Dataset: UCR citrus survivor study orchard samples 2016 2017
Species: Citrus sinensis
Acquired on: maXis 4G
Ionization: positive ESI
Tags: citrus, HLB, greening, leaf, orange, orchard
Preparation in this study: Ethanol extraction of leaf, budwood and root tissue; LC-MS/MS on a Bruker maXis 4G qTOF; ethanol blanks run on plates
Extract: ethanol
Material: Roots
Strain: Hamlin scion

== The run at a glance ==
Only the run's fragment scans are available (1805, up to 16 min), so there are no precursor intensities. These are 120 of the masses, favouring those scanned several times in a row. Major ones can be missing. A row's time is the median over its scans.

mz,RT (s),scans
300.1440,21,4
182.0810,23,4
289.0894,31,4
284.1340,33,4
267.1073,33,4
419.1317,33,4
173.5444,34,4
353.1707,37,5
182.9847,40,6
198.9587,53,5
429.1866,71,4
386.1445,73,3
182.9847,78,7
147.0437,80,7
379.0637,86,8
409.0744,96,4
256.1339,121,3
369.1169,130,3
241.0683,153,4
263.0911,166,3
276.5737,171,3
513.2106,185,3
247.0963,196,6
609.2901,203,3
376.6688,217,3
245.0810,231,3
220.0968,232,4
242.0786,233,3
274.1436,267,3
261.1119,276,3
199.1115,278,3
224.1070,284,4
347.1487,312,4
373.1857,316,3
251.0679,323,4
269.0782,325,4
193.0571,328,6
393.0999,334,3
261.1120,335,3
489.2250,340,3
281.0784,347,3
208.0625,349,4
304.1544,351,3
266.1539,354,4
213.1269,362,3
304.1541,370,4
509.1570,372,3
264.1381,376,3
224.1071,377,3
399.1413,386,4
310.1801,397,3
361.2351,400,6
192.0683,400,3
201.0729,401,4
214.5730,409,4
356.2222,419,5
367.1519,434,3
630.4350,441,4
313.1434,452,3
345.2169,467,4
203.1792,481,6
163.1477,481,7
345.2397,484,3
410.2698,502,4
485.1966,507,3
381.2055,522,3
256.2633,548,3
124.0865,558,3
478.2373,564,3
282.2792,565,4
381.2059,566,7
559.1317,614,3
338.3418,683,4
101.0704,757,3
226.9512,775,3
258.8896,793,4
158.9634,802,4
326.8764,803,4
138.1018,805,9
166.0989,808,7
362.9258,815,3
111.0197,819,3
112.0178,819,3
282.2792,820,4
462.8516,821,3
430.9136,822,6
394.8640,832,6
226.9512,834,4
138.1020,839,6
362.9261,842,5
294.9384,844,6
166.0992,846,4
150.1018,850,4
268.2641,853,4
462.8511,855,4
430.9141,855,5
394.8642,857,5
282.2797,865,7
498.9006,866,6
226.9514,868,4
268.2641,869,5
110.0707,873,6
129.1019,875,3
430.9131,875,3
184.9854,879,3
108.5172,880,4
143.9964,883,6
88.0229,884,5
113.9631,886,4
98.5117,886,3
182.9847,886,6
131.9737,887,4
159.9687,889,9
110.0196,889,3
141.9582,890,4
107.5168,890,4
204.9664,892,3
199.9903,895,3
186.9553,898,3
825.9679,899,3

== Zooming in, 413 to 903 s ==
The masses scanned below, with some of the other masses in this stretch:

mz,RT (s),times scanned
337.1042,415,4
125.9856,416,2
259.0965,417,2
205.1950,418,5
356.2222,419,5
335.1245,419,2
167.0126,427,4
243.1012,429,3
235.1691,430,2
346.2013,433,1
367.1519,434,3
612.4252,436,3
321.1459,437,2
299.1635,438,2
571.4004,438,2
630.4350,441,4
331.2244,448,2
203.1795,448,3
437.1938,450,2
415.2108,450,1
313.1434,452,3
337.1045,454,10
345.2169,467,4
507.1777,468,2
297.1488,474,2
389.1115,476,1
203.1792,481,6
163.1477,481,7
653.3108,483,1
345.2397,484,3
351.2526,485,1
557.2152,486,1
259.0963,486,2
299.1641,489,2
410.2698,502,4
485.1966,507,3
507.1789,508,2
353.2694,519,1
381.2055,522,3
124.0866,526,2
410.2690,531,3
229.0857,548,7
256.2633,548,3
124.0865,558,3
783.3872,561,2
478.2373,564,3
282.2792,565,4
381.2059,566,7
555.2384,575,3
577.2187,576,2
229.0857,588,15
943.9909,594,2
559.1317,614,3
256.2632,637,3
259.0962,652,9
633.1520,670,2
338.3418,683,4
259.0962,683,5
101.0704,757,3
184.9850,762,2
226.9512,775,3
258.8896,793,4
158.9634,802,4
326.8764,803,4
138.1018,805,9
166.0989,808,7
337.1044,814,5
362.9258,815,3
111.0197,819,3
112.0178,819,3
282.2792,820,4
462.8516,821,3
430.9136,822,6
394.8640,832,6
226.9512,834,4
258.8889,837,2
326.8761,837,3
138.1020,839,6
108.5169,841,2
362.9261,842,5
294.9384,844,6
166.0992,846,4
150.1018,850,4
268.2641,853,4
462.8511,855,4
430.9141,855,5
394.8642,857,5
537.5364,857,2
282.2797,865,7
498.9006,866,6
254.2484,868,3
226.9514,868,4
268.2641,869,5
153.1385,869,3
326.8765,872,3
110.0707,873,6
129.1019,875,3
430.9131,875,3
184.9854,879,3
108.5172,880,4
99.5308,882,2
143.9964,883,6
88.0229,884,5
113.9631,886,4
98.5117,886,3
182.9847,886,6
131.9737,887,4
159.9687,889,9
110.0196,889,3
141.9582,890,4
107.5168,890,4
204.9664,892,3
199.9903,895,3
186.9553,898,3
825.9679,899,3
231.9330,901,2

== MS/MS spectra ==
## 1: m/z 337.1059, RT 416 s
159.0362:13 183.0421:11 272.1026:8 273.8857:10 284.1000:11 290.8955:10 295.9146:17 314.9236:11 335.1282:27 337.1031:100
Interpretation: Tentative composition C18H18NaO5+. This ion alone may not settle the call.

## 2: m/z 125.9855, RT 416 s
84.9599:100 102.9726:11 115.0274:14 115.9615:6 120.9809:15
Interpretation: Likely inorganic or metal-containing ion.

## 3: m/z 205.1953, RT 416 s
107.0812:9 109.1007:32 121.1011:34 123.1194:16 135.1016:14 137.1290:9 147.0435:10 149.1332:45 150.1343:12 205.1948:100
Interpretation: Ion formula C15H25+; adduct and structure open.

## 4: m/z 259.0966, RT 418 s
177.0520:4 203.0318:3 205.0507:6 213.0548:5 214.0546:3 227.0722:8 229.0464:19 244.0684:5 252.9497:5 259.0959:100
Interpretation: Ion formula C15H15O4+; adduct and structure open.

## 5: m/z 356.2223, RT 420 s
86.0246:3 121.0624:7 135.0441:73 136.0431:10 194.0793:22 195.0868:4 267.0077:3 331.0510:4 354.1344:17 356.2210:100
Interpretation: Tentative composition C22H30NO3+. A better scan would help confirm this.
Peak formulas, by exact mass:
  86.0246 C3H4NO2+
  135.0441 C8H7O2+
  194.0793 C10H12NO3+
  356.2210 precursor

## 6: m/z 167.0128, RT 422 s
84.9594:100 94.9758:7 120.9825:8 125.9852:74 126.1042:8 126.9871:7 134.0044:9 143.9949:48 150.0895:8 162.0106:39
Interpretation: Likely inorganic or metal-containing ion.

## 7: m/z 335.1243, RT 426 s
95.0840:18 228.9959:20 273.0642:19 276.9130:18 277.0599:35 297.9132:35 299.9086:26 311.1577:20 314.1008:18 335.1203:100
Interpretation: Tentative composition C16H19N2O6+. Much of the strong signal is not assigned to this ion.

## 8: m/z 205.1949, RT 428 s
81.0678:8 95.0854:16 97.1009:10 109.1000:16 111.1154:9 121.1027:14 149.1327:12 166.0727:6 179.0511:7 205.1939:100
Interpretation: Ion formula C15H25+; adduct and structure open.

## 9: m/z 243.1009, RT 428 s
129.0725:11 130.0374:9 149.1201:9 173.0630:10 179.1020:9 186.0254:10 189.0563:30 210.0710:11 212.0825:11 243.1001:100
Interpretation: Ion formula C15H15O3+; adduct and structure open. A better scan would help confirm this.

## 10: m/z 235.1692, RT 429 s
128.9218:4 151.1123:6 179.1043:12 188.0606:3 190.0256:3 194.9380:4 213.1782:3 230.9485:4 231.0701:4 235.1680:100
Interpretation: Ion formula C15H23O2+; adduct and structure open.

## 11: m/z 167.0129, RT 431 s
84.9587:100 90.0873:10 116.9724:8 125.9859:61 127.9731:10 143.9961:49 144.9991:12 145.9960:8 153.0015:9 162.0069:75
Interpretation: Probably not a sample metabolite as such: calcium adduct ion, CaC5H7N2O2+. A better scan would help confirm this.

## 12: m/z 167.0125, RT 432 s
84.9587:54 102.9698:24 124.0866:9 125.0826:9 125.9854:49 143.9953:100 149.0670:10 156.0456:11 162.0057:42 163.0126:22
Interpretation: Probably not a sample metabolite as such: calcium adduct ion, CaC5H7N2O2+. A better scan would help confirm this.

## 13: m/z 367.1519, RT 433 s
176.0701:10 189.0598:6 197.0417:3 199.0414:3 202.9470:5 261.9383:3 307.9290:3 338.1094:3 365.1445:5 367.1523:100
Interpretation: Tentative composition C20H24NaO5+. A better scan would help confirm this.

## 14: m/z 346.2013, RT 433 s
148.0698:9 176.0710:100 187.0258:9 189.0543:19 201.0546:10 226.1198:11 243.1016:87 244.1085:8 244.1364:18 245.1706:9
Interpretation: Ion formula C20H28NO4+; adduct and structure open.
Peak formulas, by exact mass:
  176.0710 C10H10NO2+
  189.0543 C11H9O3+
  201.0546 C12H9O3+
  243.1016 C15H15O3+

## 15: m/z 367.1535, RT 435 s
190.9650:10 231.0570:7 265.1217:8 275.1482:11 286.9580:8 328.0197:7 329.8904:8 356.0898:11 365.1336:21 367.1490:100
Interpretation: Tentative composition C20H24NaO5+. A better scan would help confirm this.

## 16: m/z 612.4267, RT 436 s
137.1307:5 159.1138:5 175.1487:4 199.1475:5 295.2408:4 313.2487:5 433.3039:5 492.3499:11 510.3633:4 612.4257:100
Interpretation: Tentative composition C37H58NO6+. A better scan would help confirm this.

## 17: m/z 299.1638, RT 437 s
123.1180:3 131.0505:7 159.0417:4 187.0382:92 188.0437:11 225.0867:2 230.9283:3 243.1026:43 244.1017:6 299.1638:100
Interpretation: C19H23O3+; most likely C19H22O3 as [M+H]+. No structure assigned. A better scan would help confirm this.
Chance of each structure for C19H22O3 [M+H]+:
  7-hydroxy-6,8-bis(3-methylbut-2-enyl)chromen-2-one, CC(C)=CCc1cc2ccc(=O)oc2c(CC=C(C)C)c1O 15%
  Balsamiferone, CC(C)=CCc1cc2cc(CC=C(C)C)c(=O)oc2cc1O 5%
  something else 80%
Peak formulas, by exact mass:
  187.0382 C11H7O3+
  243.1026 C15H15O3+ loss of C4H8
  299.1638 precursor

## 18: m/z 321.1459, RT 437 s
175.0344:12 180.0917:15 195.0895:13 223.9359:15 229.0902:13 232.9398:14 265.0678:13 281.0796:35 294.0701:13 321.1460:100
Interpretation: Elutes with scan 17, and the two masses fit one molecule, C19H22O3, as [M+H]+ there and [M+Na]+ here. So this ion is probably C19H22NaO3+.

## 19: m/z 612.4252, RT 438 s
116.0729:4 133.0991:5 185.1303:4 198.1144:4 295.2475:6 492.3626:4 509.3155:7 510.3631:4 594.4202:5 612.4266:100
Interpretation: Tentative composition C37H58NO6+. A better scan would help confirm this.
Peak formulas, by exact mass:
  185.1303 C14H17+
  612.4266 precursor

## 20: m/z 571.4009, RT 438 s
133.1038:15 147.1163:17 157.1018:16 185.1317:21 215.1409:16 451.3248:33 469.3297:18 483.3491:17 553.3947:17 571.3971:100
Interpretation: Tentative composition C35H55O6+.
Peak formulas, by exact mass:
  147.1163 C11H15+
  157.1018 C12H13+
  185.1317 C14H17+
  215.1409 C15H19O+
  469.3297 C30H45O4+
  483.3491 C31H47O4+ loss of C4H8O2
  571.3971 precursor

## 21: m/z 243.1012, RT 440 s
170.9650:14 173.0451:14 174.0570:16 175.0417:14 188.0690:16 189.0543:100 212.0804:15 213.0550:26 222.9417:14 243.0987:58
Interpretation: Tentative composition C15H15O3+.

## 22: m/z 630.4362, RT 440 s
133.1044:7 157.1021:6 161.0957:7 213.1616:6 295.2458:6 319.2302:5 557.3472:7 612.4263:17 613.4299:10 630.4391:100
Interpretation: Tentative composition C37H60NO7+. A better scan would help confirm this.
Peak formulas, by exact mass:
  157.1021 C12H13+
  161.0957 C11H13O+
  213.1616 C16H21+
  557.3472 C33H49O7+ loss of C4H11N
  612.4263 C37H58NO6+ loss of H2O
  630.4391 precursor

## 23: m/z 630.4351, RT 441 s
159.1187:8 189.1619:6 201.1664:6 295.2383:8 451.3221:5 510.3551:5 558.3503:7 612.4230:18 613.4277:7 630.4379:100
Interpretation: Tentative composition C37H60NO7+. This ion alone may not settle the call.
Peak formulas, by exact mass:
  189.1619 C14H21+
  451.3221 C30H43O3+
  510.3551 C32H48NO4+
  612.4230 C37H58NO6+ loss of H2O
  630.4379 precursor

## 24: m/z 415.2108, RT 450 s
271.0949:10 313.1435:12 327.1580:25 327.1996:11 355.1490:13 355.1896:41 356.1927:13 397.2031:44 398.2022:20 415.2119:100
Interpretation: Ion formula C24H31O6+; adduct and structure open. A better scan would help confirm this.

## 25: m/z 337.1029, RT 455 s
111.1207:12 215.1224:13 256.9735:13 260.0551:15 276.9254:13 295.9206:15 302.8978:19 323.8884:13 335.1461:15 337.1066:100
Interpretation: Tentative composition C18H18NaO5+. This ion alone may not settle the call. Much of the strong signal is not assigned to this ion.

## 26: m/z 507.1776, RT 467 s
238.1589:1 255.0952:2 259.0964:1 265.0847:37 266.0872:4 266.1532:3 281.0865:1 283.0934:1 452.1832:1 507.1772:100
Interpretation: Ion formula C30H28NaO6+; adduct and structure open. This ion alone may not settle the call.

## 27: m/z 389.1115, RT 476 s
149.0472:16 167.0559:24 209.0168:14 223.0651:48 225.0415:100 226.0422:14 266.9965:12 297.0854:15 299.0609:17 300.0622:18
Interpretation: Likely siloxane background ion.

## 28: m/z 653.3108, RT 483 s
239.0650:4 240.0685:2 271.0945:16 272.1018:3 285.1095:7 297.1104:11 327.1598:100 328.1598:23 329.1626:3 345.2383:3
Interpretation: Tentative composition C40H45O8+. This ion alone may not settle the call.
Peak formulas, by exact mass:
  271.0945 C16H15O4+
  285.1095 C17H17O4+
  297.1104 C18H17O4+
  327.1598 C20H23O4+

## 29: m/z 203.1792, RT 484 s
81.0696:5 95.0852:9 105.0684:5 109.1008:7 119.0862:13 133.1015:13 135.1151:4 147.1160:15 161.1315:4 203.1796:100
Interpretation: Ion formula C15H23+; adduct and structure open.
Peak formulas, by exact mass:
  81.0696 C6H9+
  95.0852 C7H11+
  105.0684 C8H9+ loss of C7H14
  109.1008 C8H13+ loss of C7H10
  119.0862 C9H11+ loss of C6H12
  133.1015 C10H13+ loss of C5H10
  135.1151 C10H15+ loss of C5H8
  147.1160 C11H15+ loss of C4H8
  161.1315 C12H17+ loss of C3H6
  203.1796 precursor

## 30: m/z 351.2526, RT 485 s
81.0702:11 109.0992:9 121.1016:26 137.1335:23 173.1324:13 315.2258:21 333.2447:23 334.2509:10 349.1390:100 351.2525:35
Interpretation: C21H35O4+; most likely C21H34O4 as [M+H]+. No structure assigned.

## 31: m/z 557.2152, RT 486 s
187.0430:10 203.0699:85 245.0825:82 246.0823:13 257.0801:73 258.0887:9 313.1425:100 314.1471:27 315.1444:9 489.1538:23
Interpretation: C33H33O8+; most likely C33H32O8 as [M+H]+. No structure assigned.
Chance of each structure for C33H32O8 [M+H]+:
  C=CC(C)(C)c1c2c(c(OC3c4c(ccc5ccc(=O)oc45)OC(C)(C)C3O)c3ccc(=O)oc13)C=CC(C)(C)O2 18%
  something else 82%
Peak formulas, by exact mass:
  187.0430 C4H11O8+
  203.0699 C12H11O3+
  257.0801 C15H13O4+
  313.1425 C19H21O4+
  315.1444 C15H23O7+
  489.1538 C28H25O8+ loss of C5H8

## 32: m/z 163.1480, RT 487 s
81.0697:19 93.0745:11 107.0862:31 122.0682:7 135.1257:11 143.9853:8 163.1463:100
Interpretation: Ion formula C12H19+; adduct and structure open.
Peak formulas, by exact mass:
  81.0697 C6H9+ loss of C6H10
  107.0862 C8H11+ loss of C4H8
  163.1463 precursor

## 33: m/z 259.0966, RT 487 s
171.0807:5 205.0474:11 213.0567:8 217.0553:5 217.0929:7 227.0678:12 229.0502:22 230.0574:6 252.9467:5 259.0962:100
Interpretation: Ion formula C15H15O4+; adduct and structure open.
Chance of each structure for C15H14O4 [M+H]+:
  Xanthoxyletin, COc1c2c(cc3oc(=O)ccc13)OC(C)(C)C=C2 15%
  4-methoxy-8,8-dimethylpyrano[2,3-f]chromen-2-one, COc1cc(=O)oc2c3c(ccc12)OC(C)(C)C=C3 10%
  5-Methoxyseselin, COc1cc2c(c3oc(=O)ccc13)C=CC(C)(C)O2 8%
  Alloxanthoxyletin, COc1cc2oc(=O)ccc2c2c1C=CC(C)(C)O2 6%
  something else 61%
Peak formulas, by exact mass:
  171.0807 C12H11O+ loss of C3H4O3
  205.0474 C11H9O4+ loss of C4H6
  227.0678 C14H11O3+ loss of CH4O
  229.0502 C13H9O4+ loss of C2H6
  259.0962 precursor

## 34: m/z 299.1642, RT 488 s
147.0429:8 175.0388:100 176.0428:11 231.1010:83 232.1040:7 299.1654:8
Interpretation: C19H23O3+; most likely C19H22O3 as [M+H]+. No structure assigned. Class: Coumarins and derivatives.
Chance of each structure for C19H22O3 [M+H]+:
  8-(3',3'-dimethylallyl)-7-(3',3'-dimethylallyloxy)coumarin, CC(C)=CCOc1ccc2ccc(=O)oc2c1CC=C(C)C 31%
  7-(3-methylbut-2-enoxy)-6-(3-methylbut-2-enyl)chromen-2-one, CC(C)=CCOc1cc2oc(=O)ccc2cc1CC=C(C)C 4%
  something else 65%
Peak formulas, by exact mass:
  147.0429 C9H7O2+
  175.0388 C10H7O3+
  231.1010 C14H15O3+ loss of C5H8
  299.1654 precursor

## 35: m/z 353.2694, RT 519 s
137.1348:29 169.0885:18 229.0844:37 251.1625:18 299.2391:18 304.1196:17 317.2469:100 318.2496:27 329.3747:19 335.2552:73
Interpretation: Tentative composition C21H37O4+. Much of the strong signal is not assigned to this ion.

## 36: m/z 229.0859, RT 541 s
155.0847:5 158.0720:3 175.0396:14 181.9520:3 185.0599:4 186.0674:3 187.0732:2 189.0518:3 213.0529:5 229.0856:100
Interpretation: Ion formula C14H13O3+; adduct and structure open.
Chance of each structure for C14H12O3 [M+H]+:
  2-prop-1-en-2-yl-2,3-dihydrofuro[2,3-g]chromen-6-one, C=C(C)C1Cc2cc3oc(=O)ccc3cc2O1 14%
  Seselin, CC1(C)C=Cc2c(ccc3ccc(=O)oc23)O1 9%
  angenomalin, C=C(C)C1Cc2c(ccc3ccc(=O)oc23)O1 5%
  something else 72%
Peak formulas, by exact mass:
  155.0847 C12H11+ loss of C2H2O3
  175.0396 C10H7O3+ loss of C4H6
  185.0599 C12H9O2+ loss of C2H4O
  187.0732 C12H11O2+ loss of C2H2O
  213.0529 C13H9O3+ loss of CH4
  229.0856 precursor

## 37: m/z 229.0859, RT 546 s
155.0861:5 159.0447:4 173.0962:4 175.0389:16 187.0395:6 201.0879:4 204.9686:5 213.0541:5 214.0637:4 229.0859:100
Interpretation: Ion formula C14H13O3+; adduct and structure open.
Chance of each structure for C14H12O3 [M+H]+:
  2-prop-1-en-2-yl-2,3-dihydrofuro[2,3-g]chromen-6-one, C=C(C)C1Cc2cc3oc(=O)ccc3cc2O1 6%
  Seselin, CC1(C)C=Cc2c(ccc3ccc(=O)oc23)O1 5%
  2,2-dimethylpyrano[2,3-b]chromen-5-one, CC1(C)C=Cc2c(oc3ccccc3c2=O)O1 4%
  something else 85%
Peak formulas, by exact mass:
  155.0861 C12H11+ loss of C2H2O3
  159.0447 C10H7O2+ loss of C4H6O
  173.0962 C12H13O+ loss of C2O2
  175.0389 C10H7O3+ loss of C4H6
  187.0395 C11H7O3+ loss of C3H6
  213.0541 C13H9O3+ loss of CH4
  229.0859 precursor

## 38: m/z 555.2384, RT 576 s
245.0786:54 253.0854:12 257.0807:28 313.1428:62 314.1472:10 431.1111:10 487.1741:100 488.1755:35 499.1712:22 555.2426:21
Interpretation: C34H35O7+; most likely C34H34O7 as [M+H]+. No structure assigned.
Peak formulas, by exact mass:
  245.0786 C14H13O4+
  253.0854 C16H13O3+
  257.0807 C15H13O4+
  313.1428 C19H21O4+
  431.1111 C25H19O7+
  487.1741 C29H27O7+ loss of C5H8
  499.1712 C30H27O7+ loss of C4H8
  555.2426 precursor

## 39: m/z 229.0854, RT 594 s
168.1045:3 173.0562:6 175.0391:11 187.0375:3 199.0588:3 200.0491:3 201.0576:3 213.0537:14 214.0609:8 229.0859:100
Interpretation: Ion formula C14H13O3+; adduct and structure open.
Chance of each structure:
  Seselin, CC1(C)C=Cc2c(ccc3ccc(=O)oc23)O1 as [M+H]+ 24%
  Marmesin, CC(C)(O)C1Cc2cc3ccc(=O)oc3cc2O1 as [M+H-H2O]+ 4%
  something else 72%
Peak formulas, by exact mass:
  175.0391 C10H7O3+ loss of C4H6
  187.0375 C11H7O3+ loss of C3H6
  213.0537 C13H9O3+ loss of CH4
  229.0859 precursor

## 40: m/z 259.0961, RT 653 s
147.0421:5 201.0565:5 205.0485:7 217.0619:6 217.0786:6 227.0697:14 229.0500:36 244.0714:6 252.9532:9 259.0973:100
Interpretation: Ion formula C15H15O4+; adduct and structure open.
Chance of each structure for C15H14O4 [M+H]+:
  Xanthoxyletin, COc1c2c(cc3oc(=O)ccc13)OC(C)(C)C=C2 16%
  5-Methoxyseselin, COc1cc2c(c3oc(=O)ccc13)C=CC(C)(C)O2 13%
  6-methoxy-8,8-dimethyl-2H,8H-pyrano[3,2-g]chromen-2-one, COC1=CC(C)(C)Oc2cc3oc(=O)ccc3cc21 4%
  Alloxanthoxyletin, COc1cc2oc(=O)ccc2c2c1C=CC(C)(C)O2 4%
  something else 63%
Peak formulas, by exact mass:
  147.0421 C9H7O2+
  205.0485 C11H9O4+ loss of C4H6
  227.0697 C14H11O3+ loss of CH4O
  229.0500 C13H9O4+ loss of C2H6
  259.0973 precursor

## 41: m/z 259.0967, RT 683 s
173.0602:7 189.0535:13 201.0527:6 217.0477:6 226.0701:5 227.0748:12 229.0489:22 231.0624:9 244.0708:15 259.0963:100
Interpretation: Ion formula C15H15O4+; adduct and structure open.
Chance of each structure for C15H14O4 [M+H]+:
  5-Methoxyseselin, COc1cc2c(c3oc(=O)ccc13)C=CC(C)(C)O2 11%
  4-methoxy-8,8-dimethylpyrano[2,3-f]chromen-2-one, COc1cc(=O)oc2c3c(ccc12)OC(C)(C)C=C3 7%
  Alloxanthoxyletin, COc1cc2oc(=O)ccc2c2c1C=CC(C)(C)O2 5%
  something else 77%
Peak formulas, by exact mass:
  173.0602 C11H9O2+ loss of C4H6O2
  189.0535 C11H9O3+ loss of C4H6O
  201.0527 C12H9O3+ loss of C3H6O
  217.0477 C12H9O4+ loss of C3H6
  229.0489 C13H9O4+ loss of C2H6
  231.0624 C13H11O4+ loss of C2H4
  259.0963 precursor

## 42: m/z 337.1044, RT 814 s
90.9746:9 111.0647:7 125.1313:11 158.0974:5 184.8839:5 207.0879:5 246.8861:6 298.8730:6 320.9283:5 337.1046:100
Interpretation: By mass alone: 125.1313 C9H17+, 111.0647 C4H7N4+.

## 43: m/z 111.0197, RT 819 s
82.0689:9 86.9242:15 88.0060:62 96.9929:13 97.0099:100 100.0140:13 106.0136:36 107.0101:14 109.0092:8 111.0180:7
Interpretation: Tentative composition C2H8O3P+. A better scan would help confirm this. Much of the strong signal is not assigned to this ion.

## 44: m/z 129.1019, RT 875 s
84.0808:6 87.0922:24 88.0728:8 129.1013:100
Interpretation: Ion formula C6H13N2O+; adduct and structure open.
Peak formulas, by exact mass:
  84.0808 C5H10N+ loss of CH3NO
  87.0922 C4H11N2+ loss of C2H2O
  129.1013 precursor

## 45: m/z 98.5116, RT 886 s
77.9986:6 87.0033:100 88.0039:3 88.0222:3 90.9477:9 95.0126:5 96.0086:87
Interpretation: Not annotated.

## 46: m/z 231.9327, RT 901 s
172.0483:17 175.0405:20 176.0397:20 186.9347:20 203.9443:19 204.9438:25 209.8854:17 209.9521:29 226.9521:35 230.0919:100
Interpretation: No confident match or formula.

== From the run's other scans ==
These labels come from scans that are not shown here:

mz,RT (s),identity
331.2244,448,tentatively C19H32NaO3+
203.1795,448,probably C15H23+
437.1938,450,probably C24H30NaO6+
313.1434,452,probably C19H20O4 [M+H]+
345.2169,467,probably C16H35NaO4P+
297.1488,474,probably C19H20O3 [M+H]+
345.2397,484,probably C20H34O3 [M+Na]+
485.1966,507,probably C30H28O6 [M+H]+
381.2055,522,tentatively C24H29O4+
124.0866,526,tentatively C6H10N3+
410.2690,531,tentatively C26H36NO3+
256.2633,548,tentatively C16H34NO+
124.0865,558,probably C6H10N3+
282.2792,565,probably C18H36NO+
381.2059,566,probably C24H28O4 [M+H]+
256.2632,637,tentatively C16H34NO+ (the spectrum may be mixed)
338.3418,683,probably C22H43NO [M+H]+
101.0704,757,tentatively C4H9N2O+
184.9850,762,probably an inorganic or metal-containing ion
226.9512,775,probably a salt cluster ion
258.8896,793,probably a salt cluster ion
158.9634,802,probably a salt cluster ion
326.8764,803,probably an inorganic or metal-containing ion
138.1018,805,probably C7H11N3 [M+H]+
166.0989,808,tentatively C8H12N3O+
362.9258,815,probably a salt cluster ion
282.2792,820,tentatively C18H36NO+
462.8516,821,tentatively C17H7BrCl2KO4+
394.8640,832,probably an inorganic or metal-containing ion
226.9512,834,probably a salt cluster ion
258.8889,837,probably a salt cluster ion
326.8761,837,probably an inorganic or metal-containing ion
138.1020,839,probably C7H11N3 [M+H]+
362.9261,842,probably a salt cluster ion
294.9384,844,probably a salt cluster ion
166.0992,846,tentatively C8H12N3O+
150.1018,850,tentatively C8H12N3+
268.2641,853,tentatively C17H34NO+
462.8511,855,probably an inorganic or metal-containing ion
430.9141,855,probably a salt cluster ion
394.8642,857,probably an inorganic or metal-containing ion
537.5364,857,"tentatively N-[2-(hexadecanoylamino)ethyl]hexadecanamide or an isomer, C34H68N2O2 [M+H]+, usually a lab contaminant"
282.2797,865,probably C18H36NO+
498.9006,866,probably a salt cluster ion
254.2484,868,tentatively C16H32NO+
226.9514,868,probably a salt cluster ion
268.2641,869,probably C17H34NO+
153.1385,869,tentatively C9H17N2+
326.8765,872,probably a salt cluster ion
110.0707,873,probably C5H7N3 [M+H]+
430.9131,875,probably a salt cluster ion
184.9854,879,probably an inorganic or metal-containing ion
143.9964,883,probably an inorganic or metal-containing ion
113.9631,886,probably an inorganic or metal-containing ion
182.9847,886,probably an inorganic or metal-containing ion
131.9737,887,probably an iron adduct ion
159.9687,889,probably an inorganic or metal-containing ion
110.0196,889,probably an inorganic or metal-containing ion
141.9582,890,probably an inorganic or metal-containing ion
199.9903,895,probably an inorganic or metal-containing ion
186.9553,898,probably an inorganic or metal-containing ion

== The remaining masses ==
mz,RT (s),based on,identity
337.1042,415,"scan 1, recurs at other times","tentatively C18H18NaO5+ (perhaps background, or a peak's tail)"
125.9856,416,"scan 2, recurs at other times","probably an inorganic or metal-containing ion (perhaps background, or a peak's tail)"
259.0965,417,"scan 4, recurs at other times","probably C15H15O4+ (perhaps background, or a peak's tail)"
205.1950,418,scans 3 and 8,probably C15H25+
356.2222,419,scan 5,tentatively C22H30NO3+
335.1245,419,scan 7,tentatively C16H19N2O6+ (the spectrum may be mixed)
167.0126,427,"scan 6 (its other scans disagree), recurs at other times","probably an inorganic or metal-containing ion (perhaps background, or a peak's tail)"
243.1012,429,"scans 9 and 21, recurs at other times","probably C15H15O3+ (perhaps background, or a peak's tail)"
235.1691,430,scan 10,probably C15H23O2+
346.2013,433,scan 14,C20H28NO4+
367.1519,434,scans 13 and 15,tentatively C20H24NaO5+
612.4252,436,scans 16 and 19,tentatively C37H58NO6+
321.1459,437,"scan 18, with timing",probably [M+Na]+ of the molecule that gives 299.1635 (C19H22O3)
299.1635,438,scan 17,probably C19H22O3 [M+H]+
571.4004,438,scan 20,tentatively C35H55O6+
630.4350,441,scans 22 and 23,tentatively C37H60NO7+
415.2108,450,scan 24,probably C24H31O6+
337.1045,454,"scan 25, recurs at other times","tentatively C18H18NaO5+ (the spectrum may be mixed) (perhaps background, or a peak's tail)"
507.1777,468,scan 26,probably C30H28NaO6+
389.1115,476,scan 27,probably a siloxane background ion
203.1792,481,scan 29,C15H23+
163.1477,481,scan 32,C12H19+
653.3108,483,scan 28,tentatively C40H45O8+
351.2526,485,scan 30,probably C21H34O4 [M+H]+
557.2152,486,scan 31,probably C33H32O8 [M+H]+
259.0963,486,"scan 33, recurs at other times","C15H15O4+ (perhaps background, or a peak's tail)"
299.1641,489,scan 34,probably C19H22O3 [M+H]+
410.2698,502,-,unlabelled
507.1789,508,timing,probably [M+Na]+ of the molecule that gives 485.1966 (C30H28O6)
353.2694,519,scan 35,tentatively C21H37O4+ (the spectrum may be mixed)
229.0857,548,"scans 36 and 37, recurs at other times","C14H13O3+ (perhaps background, or a peak's tail)"
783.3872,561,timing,probably [2M+Na]+ of the molecule that gives 381.2059 (C24H28O4)
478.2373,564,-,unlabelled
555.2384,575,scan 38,probably C34H34O7 [M+H]+
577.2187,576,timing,probably [M+Na]+ of the molecule that gives 555.2384 (C34H34O7)
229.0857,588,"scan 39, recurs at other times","C14H13O3+ (perhaps background, or a peak's tail)"
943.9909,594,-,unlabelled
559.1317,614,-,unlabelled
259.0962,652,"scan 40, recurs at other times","C15H15O4+ (perhaps background, or a peak's tail)"
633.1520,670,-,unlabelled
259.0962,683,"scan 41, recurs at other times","C15H15O4+ (perhaps background, or a peak's tail)"
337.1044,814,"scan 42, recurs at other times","unlabelled (perhaps background, or a peak's tail)"
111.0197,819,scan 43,tentatively C2H8O3P+ (the spectrum may be mixed)
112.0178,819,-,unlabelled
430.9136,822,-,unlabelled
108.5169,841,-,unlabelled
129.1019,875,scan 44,C6H13N2O+
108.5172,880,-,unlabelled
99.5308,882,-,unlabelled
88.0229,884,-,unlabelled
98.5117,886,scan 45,unlabelled
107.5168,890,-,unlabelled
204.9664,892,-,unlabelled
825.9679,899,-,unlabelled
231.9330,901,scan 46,unlabelled

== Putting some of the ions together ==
- At 438 s, 2 masses probably come from one molecule, C19H22O3: 299.1635 [M+H]+ and 321.1459 [M+Na]+.
- At 507 s, 2 masses probably come from one molecule, C30H28O6: 485.1966 [M+H]+ and 507.1789 [M+Na]+.
- At 566 s, 2 masses probably come from one molecule, C24H28O4: 381.2059 [M+H]+ and 783.3872 [2M+Na]+.
- At 575 s, 2 masses probably come from one molecule, C34H34O7: 555.2384 [M+H]+ and 577.2187 [M+Na]+.